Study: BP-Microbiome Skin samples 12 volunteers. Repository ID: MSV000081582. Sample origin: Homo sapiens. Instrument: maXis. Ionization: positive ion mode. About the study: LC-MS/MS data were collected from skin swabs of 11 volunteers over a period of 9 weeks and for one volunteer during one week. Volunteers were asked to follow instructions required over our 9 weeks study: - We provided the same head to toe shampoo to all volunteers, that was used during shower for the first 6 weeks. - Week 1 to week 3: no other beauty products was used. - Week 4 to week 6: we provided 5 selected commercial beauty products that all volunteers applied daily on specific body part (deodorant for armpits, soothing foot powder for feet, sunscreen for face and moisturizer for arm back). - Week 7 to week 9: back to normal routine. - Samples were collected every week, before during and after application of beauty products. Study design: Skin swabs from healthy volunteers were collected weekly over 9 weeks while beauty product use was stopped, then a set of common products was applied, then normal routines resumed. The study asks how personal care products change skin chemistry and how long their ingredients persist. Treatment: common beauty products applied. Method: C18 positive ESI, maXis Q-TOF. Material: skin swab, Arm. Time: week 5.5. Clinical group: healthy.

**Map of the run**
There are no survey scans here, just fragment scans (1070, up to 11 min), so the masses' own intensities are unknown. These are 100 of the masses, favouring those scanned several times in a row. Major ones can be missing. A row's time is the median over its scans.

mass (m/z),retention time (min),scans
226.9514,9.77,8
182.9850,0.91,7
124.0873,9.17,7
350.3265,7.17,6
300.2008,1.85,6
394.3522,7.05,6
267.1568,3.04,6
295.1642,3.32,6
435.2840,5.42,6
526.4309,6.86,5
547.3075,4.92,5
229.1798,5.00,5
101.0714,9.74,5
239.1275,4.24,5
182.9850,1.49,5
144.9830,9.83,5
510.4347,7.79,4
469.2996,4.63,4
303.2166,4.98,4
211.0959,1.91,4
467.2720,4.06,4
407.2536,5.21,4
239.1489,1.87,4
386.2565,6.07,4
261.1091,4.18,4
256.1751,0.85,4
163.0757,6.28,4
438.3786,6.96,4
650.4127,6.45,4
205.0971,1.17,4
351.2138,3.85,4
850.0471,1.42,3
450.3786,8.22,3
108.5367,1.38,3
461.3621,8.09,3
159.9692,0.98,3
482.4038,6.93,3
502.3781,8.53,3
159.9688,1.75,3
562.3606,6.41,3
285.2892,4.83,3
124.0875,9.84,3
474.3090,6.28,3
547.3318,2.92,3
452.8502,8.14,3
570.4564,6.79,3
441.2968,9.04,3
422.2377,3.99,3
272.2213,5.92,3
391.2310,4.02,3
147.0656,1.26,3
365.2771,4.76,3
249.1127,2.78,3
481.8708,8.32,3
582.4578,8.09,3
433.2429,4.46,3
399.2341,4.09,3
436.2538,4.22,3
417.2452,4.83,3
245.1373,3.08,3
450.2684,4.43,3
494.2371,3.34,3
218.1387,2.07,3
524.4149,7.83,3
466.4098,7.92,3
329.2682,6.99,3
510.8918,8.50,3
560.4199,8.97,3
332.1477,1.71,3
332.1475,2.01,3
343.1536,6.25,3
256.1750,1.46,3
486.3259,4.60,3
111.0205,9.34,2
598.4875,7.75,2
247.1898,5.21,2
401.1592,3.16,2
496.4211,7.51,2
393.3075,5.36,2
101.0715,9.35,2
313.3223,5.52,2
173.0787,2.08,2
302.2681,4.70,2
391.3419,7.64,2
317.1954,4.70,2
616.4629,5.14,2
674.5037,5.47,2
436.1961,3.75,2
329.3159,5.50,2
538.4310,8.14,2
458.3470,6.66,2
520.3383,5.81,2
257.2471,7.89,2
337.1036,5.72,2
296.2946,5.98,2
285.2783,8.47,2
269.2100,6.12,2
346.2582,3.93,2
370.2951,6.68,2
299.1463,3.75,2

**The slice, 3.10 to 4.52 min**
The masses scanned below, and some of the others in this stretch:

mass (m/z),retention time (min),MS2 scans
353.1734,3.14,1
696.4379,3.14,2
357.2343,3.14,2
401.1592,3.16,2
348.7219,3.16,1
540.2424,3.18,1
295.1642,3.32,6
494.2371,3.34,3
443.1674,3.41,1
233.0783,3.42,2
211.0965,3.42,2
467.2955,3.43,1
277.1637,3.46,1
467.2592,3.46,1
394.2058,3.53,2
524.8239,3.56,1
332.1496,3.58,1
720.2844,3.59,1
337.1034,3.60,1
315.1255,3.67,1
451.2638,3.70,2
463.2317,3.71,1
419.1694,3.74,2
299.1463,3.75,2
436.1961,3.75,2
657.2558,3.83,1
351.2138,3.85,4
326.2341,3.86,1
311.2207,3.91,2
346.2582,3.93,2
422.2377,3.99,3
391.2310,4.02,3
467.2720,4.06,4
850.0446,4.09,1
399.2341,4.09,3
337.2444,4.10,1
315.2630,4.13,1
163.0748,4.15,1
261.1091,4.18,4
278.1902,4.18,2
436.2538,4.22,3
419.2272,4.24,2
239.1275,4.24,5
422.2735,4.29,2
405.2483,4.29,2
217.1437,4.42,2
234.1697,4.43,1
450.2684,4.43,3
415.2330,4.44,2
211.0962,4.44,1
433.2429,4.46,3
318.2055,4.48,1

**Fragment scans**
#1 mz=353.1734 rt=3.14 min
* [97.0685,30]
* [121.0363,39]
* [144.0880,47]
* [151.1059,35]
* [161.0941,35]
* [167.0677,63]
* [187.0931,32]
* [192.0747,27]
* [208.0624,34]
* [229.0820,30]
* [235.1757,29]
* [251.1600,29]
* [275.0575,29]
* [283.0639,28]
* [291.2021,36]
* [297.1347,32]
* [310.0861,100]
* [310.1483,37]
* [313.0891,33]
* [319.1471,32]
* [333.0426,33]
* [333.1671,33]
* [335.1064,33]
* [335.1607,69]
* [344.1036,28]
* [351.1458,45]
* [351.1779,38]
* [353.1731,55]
Mass differences fit H2O to 335.1607, HF to 333.1671.

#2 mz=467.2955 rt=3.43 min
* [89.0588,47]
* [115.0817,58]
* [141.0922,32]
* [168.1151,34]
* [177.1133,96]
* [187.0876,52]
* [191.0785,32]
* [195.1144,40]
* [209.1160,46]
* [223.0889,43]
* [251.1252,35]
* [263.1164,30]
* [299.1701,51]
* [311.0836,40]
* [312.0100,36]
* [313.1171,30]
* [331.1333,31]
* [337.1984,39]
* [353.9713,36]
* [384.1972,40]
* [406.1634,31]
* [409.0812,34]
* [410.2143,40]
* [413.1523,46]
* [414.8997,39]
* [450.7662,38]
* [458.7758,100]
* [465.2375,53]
Fragments with one fitting formula: 141.0922 C8H13O2+, 89.0588 C4H9O2+. Commonly read as 89.0588 (polyethylene glycol unit), though other structures fit.

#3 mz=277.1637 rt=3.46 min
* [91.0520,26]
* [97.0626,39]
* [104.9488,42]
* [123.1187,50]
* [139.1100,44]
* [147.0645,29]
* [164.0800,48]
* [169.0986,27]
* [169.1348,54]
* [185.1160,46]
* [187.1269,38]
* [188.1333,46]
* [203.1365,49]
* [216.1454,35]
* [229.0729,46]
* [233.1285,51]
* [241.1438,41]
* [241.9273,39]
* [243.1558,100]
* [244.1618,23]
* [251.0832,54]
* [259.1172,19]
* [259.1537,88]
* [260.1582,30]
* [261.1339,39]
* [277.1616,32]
Mass differences fit H2O to 259.1537, 2 H2O to 241.1438. Fragments with one fitting formula: 169.1348 C9H17N2O+.

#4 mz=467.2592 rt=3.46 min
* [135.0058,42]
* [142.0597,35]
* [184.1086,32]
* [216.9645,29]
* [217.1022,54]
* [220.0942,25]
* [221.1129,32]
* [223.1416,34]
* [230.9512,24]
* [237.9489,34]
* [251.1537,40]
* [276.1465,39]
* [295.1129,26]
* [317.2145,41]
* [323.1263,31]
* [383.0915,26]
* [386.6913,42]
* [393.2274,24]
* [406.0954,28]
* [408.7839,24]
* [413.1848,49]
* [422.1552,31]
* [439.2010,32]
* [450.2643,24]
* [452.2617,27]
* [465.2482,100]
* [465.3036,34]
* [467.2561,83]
Fragments with one fitting formula: 142.0597 C5H8N3O2+.

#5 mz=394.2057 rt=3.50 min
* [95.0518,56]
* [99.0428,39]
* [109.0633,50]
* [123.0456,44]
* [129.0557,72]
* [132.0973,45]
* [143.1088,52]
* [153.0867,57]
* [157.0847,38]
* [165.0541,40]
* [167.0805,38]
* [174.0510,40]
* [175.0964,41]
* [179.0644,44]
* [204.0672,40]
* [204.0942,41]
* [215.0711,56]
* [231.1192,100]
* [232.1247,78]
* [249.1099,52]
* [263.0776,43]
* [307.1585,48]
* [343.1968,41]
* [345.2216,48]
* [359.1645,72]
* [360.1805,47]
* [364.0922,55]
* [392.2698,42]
Unassigned.

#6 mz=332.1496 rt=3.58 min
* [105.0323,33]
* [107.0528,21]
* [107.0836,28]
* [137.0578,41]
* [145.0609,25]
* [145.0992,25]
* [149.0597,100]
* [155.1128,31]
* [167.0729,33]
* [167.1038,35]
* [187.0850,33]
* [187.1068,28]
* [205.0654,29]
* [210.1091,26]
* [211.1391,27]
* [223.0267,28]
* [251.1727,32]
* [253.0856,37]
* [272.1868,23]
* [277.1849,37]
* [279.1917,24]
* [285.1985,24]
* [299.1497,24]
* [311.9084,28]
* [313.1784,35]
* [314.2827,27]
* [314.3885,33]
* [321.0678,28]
Best ion formula, uncertain: C18H22NO5+. Some main peaks are unassigned, so the spectrum may be mixed.

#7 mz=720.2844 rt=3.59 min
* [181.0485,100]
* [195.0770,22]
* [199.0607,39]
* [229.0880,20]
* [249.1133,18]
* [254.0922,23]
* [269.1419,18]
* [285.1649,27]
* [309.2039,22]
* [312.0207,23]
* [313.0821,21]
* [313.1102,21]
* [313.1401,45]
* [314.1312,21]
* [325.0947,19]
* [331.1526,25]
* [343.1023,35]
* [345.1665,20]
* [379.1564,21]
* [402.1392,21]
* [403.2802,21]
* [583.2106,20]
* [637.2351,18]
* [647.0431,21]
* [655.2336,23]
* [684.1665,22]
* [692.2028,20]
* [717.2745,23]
Candidate ion formulas, none certain: C28H51NO18P+, score 0.12.

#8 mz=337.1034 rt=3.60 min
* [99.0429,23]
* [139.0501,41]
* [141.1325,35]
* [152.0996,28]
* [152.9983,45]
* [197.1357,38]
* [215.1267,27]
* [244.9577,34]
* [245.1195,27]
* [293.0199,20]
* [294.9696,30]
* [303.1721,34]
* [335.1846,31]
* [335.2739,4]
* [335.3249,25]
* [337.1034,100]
Best ion formula, uncertain: C18H18NaO5+. Another ion of the same compound would help confirm this.

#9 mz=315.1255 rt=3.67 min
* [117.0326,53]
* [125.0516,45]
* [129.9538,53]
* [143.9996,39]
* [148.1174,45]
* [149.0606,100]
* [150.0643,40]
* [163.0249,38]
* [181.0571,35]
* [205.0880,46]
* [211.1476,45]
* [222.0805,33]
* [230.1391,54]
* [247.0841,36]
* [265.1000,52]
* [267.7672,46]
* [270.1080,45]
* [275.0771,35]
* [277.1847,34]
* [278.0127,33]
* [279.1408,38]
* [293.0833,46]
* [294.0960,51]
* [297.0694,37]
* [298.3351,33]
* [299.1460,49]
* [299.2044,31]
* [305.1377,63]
Best ion formula, uncertain: C18H19O5+. A better scan would help confirm this. Some main peaks are unassigned, so the spectrum may be mixed.

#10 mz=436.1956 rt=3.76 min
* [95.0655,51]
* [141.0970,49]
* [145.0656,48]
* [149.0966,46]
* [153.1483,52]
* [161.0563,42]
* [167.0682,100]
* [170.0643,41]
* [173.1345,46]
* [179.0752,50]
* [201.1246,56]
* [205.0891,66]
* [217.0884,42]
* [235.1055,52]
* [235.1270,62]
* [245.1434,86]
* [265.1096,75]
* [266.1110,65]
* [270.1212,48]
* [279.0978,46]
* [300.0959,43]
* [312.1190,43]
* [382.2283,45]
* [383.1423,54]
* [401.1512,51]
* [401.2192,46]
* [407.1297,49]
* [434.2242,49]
Best ion formula, uncertain: C22H30NO8+. A better scan would help confirm this. Some main peaks are unassigned, so the spectrum may be mixed.

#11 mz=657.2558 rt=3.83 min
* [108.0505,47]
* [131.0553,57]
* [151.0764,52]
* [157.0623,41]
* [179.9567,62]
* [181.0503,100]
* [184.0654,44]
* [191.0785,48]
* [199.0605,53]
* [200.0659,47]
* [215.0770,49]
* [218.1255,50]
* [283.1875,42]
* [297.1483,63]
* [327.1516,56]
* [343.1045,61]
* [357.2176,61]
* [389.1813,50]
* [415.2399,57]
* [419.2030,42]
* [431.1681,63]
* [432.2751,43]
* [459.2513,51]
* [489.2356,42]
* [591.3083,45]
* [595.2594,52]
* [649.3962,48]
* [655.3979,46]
Best ion formula, uncertain: C34H41O13+. Another ion of the same compound would help confirm this.

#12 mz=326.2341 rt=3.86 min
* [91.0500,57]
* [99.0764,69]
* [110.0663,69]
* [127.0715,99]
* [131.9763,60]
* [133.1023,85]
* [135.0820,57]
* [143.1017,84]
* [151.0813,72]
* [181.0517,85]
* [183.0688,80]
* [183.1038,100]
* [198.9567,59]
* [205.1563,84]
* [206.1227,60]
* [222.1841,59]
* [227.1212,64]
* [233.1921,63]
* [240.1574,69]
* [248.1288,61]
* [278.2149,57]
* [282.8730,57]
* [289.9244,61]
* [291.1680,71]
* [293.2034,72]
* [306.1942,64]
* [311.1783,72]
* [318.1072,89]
Best ion formula, uncertain: C18H32NO4+. A better scan would help confirm this. Some main peaks are unassigned, so the spectrum may be mixed.

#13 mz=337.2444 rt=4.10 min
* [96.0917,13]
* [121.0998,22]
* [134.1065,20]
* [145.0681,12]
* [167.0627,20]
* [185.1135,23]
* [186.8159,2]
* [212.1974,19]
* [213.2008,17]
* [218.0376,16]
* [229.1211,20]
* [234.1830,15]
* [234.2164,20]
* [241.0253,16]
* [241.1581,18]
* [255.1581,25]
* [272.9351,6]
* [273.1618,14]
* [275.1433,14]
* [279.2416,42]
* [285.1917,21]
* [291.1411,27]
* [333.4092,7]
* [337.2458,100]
Best ion formula, uncertain: C17H34N2NaO3+. A better scan would help confirm this.

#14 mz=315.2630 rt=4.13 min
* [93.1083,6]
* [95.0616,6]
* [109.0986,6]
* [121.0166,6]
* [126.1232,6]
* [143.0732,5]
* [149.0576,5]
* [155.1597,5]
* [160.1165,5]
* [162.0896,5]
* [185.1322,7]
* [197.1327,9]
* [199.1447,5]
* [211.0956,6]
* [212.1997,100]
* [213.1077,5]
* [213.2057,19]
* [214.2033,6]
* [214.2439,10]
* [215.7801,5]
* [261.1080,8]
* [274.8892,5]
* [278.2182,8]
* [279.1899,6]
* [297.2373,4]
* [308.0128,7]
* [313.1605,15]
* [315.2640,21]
[M+H]+ of C17H34N2O3; best candidate, uncertain: 2-[3-(decanoylamino)propyl-dimethylazaniumyl]acetate, CCCCCCCCCC(=O)NCCC[N+](C)(C)CC(=O)[O-]. A better scan would help confirm this.
Annotated peaks:
- 95.0616 C5H7N2+
- 199.1447 C10H19N2O2+ loss of C7H16O
- 212.1997 C13H26NO+ loss of C4H9NO2
- 315.2640 precursor
Candidates for C17H34N2O3 [M+H]+, with the chance of each:
- 2-[3-(decanoylamino)propyl-dimethylazaniumyl]acetate, CCCCCCCCCC(=O)NCCC[N+](C)(C)CC(=O)[O-], p=0.62
- something else, p=0.38

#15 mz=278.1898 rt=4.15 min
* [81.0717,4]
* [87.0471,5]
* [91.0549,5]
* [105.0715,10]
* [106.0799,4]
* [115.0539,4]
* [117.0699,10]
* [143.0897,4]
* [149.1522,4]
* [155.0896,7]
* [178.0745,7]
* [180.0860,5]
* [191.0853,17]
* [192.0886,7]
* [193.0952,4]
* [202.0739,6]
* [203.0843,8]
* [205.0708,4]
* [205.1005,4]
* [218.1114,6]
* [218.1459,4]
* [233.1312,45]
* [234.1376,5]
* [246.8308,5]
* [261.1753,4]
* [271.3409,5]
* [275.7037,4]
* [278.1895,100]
Ion formula C20H24N+; adduct and structure open.
Annotated peaks:
- 91.0549 C7H7+ loss of C13H17N
- 115.0539 C9H7+ loss of C11H17N
- 117.0699 C9H9+ loss of C11H15N
- 191.0853 C15H11+ loss of C5H13N
- 205.1005 C16H13+ loss of C4H11N
- 233.1312 C18H17+ loss of C2H7N
- 278.1895 precursor

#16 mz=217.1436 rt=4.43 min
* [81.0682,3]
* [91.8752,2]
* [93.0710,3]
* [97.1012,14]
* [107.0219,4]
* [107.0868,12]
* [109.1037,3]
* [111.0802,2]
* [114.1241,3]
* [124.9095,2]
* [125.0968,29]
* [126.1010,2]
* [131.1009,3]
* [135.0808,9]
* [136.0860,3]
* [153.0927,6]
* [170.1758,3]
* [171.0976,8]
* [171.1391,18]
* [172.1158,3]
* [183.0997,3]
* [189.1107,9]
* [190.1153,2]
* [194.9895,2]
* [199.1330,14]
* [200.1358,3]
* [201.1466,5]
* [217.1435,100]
Ion formula C11H21O4+; adduct and structure open.
Annotated peaks:
- 93.0710 C7H9+
- 97.1012 C7H13+ loss of C4H8O4
- 107.0868 C8H11+
- 111.0802 C7H11O+ loss of C4H10O3
- 125.0968 C8H13O+ loss of C3H8O3
- 135.0808 C9H11O+
- 171.1391 C10H19O2+ loss of CH2O2
- 183.0997 C10H15O3+
- 189.1107 C9H17O4+ loss of C2H4
- 199.1330 C11H19O3+ loss of H2O
- 217.1435 precursor

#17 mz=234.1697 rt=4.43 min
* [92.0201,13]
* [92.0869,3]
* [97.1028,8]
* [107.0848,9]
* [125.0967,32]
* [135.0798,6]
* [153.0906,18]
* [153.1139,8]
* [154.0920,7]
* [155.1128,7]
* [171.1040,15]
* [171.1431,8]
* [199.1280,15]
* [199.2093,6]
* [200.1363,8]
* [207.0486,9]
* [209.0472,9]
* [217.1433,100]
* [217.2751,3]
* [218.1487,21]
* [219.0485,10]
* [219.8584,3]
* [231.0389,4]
[M+NH4]+ of C11H20O4; best candidate, uncertain: azelaic acid monoethyl ester, CCOC(=O)CCCCCCCC(=O)O. A better scan would help confirm this.
Annotated peaks:
- 107.0848 C8H11+
- 125.0967 C8H13O+
- 135.0798 C9H11O+
- 153.0906 C9H13O2+
- 217.1433 C11H21O4+ loss of NH3
Candidates for C11H20O4 [M+NH4]+, with the chance of each:
- azelaic acid monoethyl ester, CCOC(=O)CCCCCCCC(=O)O, p=0.62
- something else, p=0.38

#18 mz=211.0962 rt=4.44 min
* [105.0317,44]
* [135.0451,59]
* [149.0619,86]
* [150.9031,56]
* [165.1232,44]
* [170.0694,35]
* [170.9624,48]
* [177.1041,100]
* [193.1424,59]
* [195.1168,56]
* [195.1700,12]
Best ion formula, uncertain: C11H15O4+. Some main peaks are unassigned, so the spectrum may be mixed.

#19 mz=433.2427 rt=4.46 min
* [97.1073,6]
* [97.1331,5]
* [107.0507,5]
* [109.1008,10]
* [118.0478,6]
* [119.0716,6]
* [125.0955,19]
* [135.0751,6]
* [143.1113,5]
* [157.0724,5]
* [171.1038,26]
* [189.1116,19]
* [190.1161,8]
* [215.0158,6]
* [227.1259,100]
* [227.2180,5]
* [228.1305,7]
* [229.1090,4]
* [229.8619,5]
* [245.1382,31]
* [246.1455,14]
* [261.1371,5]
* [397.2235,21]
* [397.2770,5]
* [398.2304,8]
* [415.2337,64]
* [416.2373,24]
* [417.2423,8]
Best ion formula, uncertain: C21H37O9+.
Annotated peaks:
- 109.1008 C8H13+
- 125.0955 C8H13O+
- 189.1116 C9H17O4+
- 227.1259 C12H19O4+
- 245.1382 C12H21O5+ loss of C9H16O4
- 397.2235 C21H33O7+ loss of 2 H2O
- 415.2337 C21H35O8+ loss of H2O

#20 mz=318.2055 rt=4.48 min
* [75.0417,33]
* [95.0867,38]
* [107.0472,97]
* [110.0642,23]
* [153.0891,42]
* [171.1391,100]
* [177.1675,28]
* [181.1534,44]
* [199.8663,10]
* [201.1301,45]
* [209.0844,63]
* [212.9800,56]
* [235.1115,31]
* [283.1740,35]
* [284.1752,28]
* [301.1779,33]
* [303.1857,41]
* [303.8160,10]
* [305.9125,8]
Best ion formula, uncertain: C19H28NO3+. A better scan would help confirm this. Some main peaks are unassigned, so the spectrum may be mixed.

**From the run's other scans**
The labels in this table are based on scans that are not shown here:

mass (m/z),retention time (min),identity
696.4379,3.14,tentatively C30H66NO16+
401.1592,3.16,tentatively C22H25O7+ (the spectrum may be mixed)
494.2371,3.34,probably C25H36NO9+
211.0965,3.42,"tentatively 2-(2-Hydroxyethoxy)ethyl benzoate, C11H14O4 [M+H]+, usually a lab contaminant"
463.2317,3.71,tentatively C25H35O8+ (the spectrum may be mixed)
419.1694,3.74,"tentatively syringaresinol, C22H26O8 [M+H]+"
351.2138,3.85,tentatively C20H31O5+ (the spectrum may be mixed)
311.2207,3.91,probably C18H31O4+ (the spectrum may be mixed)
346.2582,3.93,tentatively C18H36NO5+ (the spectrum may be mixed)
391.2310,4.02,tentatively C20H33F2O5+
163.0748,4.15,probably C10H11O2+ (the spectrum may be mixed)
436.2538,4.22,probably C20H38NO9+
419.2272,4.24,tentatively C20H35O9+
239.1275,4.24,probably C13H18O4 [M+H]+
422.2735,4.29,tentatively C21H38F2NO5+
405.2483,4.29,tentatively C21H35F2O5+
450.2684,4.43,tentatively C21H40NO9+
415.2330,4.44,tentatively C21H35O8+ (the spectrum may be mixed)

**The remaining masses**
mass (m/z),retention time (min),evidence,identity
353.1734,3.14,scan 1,unassigned
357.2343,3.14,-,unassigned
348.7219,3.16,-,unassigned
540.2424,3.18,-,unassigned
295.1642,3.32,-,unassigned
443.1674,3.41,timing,"probably [2M+Na]+ of the molecule that gives 211.0965 (tentatively 2-(2-Hydroxyethoxy)ethyl benzoate), usually a lab contaminant"
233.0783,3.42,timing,"probably [M+Na]+ of the molecule that gives 211.0965 (tentatively 2-(2-Hydroxyethoxy)ethyl benzoate), usually a lab contaminant"
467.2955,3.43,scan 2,unassigned
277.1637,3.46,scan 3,unassigned
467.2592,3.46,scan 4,unassigned
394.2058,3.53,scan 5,unassigned
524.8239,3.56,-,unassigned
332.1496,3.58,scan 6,tentatively C18H22NO5+ (the spectrum may be mixed)
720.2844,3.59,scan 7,unassigned
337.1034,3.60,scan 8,tentatively C18H18NaO5+
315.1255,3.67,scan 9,tentatively C18H19O5+ (the spectrum may be mixed)
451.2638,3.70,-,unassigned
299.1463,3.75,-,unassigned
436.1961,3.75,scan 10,tentatively C22H30NO8+ (the spectrum may be mixed)
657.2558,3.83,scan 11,tentatively C34H41O13+
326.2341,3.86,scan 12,tentatively C18H32NO4+ (the spectrum may be mixed)
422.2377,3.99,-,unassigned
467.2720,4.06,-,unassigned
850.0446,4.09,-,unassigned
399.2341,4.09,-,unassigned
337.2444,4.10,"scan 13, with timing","probably [M+Na]+ of the molecule that gives 315.2630 (C17H34N2O3), usually a lab contaminant"
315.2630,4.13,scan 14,"tentatively 2-[3-(decanoylamino)propyl-dimethylazaniumyl]acetate, C17H34N2O3 [M+H]+, usually a lab contaminant"
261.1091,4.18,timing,probably [M+Na]+ of the molecule that gives 239.1275 (C13H18O4)
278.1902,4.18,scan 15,C20H24N+
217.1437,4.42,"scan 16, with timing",probably [M+H]+ of the molecule that gives 234.1697 (tentatively azelaic acid monoethyl ester)
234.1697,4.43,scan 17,"tentatively azelaic acid monoethyl ester, C11H20O4 [M+NH4]+"
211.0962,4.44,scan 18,tentatively C11H15O4+ (the spectrum may be mixed)
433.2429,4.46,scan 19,tentatively C21H37O9+
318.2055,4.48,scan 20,tentatively C19H28NO3+ (the spectrum may be mixed)

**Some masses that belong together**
- At 3.42 min, 3 masses probably come from one molecule, tentatively 2-(2-Hydroxyethoxy)ethyl benzoate (C11H14O4), usually a lab contaminant: 211.0965 [M+H]+, 233.0783 [M+Na]+ and 443.1674 [2M+Na]+.
- At 4.13 min, 2 masses probably come from one molecule, tentatively 2-[3-(decanoylamino)propyl-dimethylazaniumyl]acetate (C17H34N2O3), usually a lab contaminant: 315.2630 [M+H]+ and 337.2444 [M+Na]+.
- At 4.24 min, 2 masses probably come from one molecule, C13H18O4: 239.1275 [M+H]+ and 261.1091 [M+Na]+.
- At 4.43 min, 2 masses probably come from one molecule, tentatively azelaic acid monoethyl ester (C11H20O4): 234.1697 [M+NH4]+ and 217.1437 [M+H]+.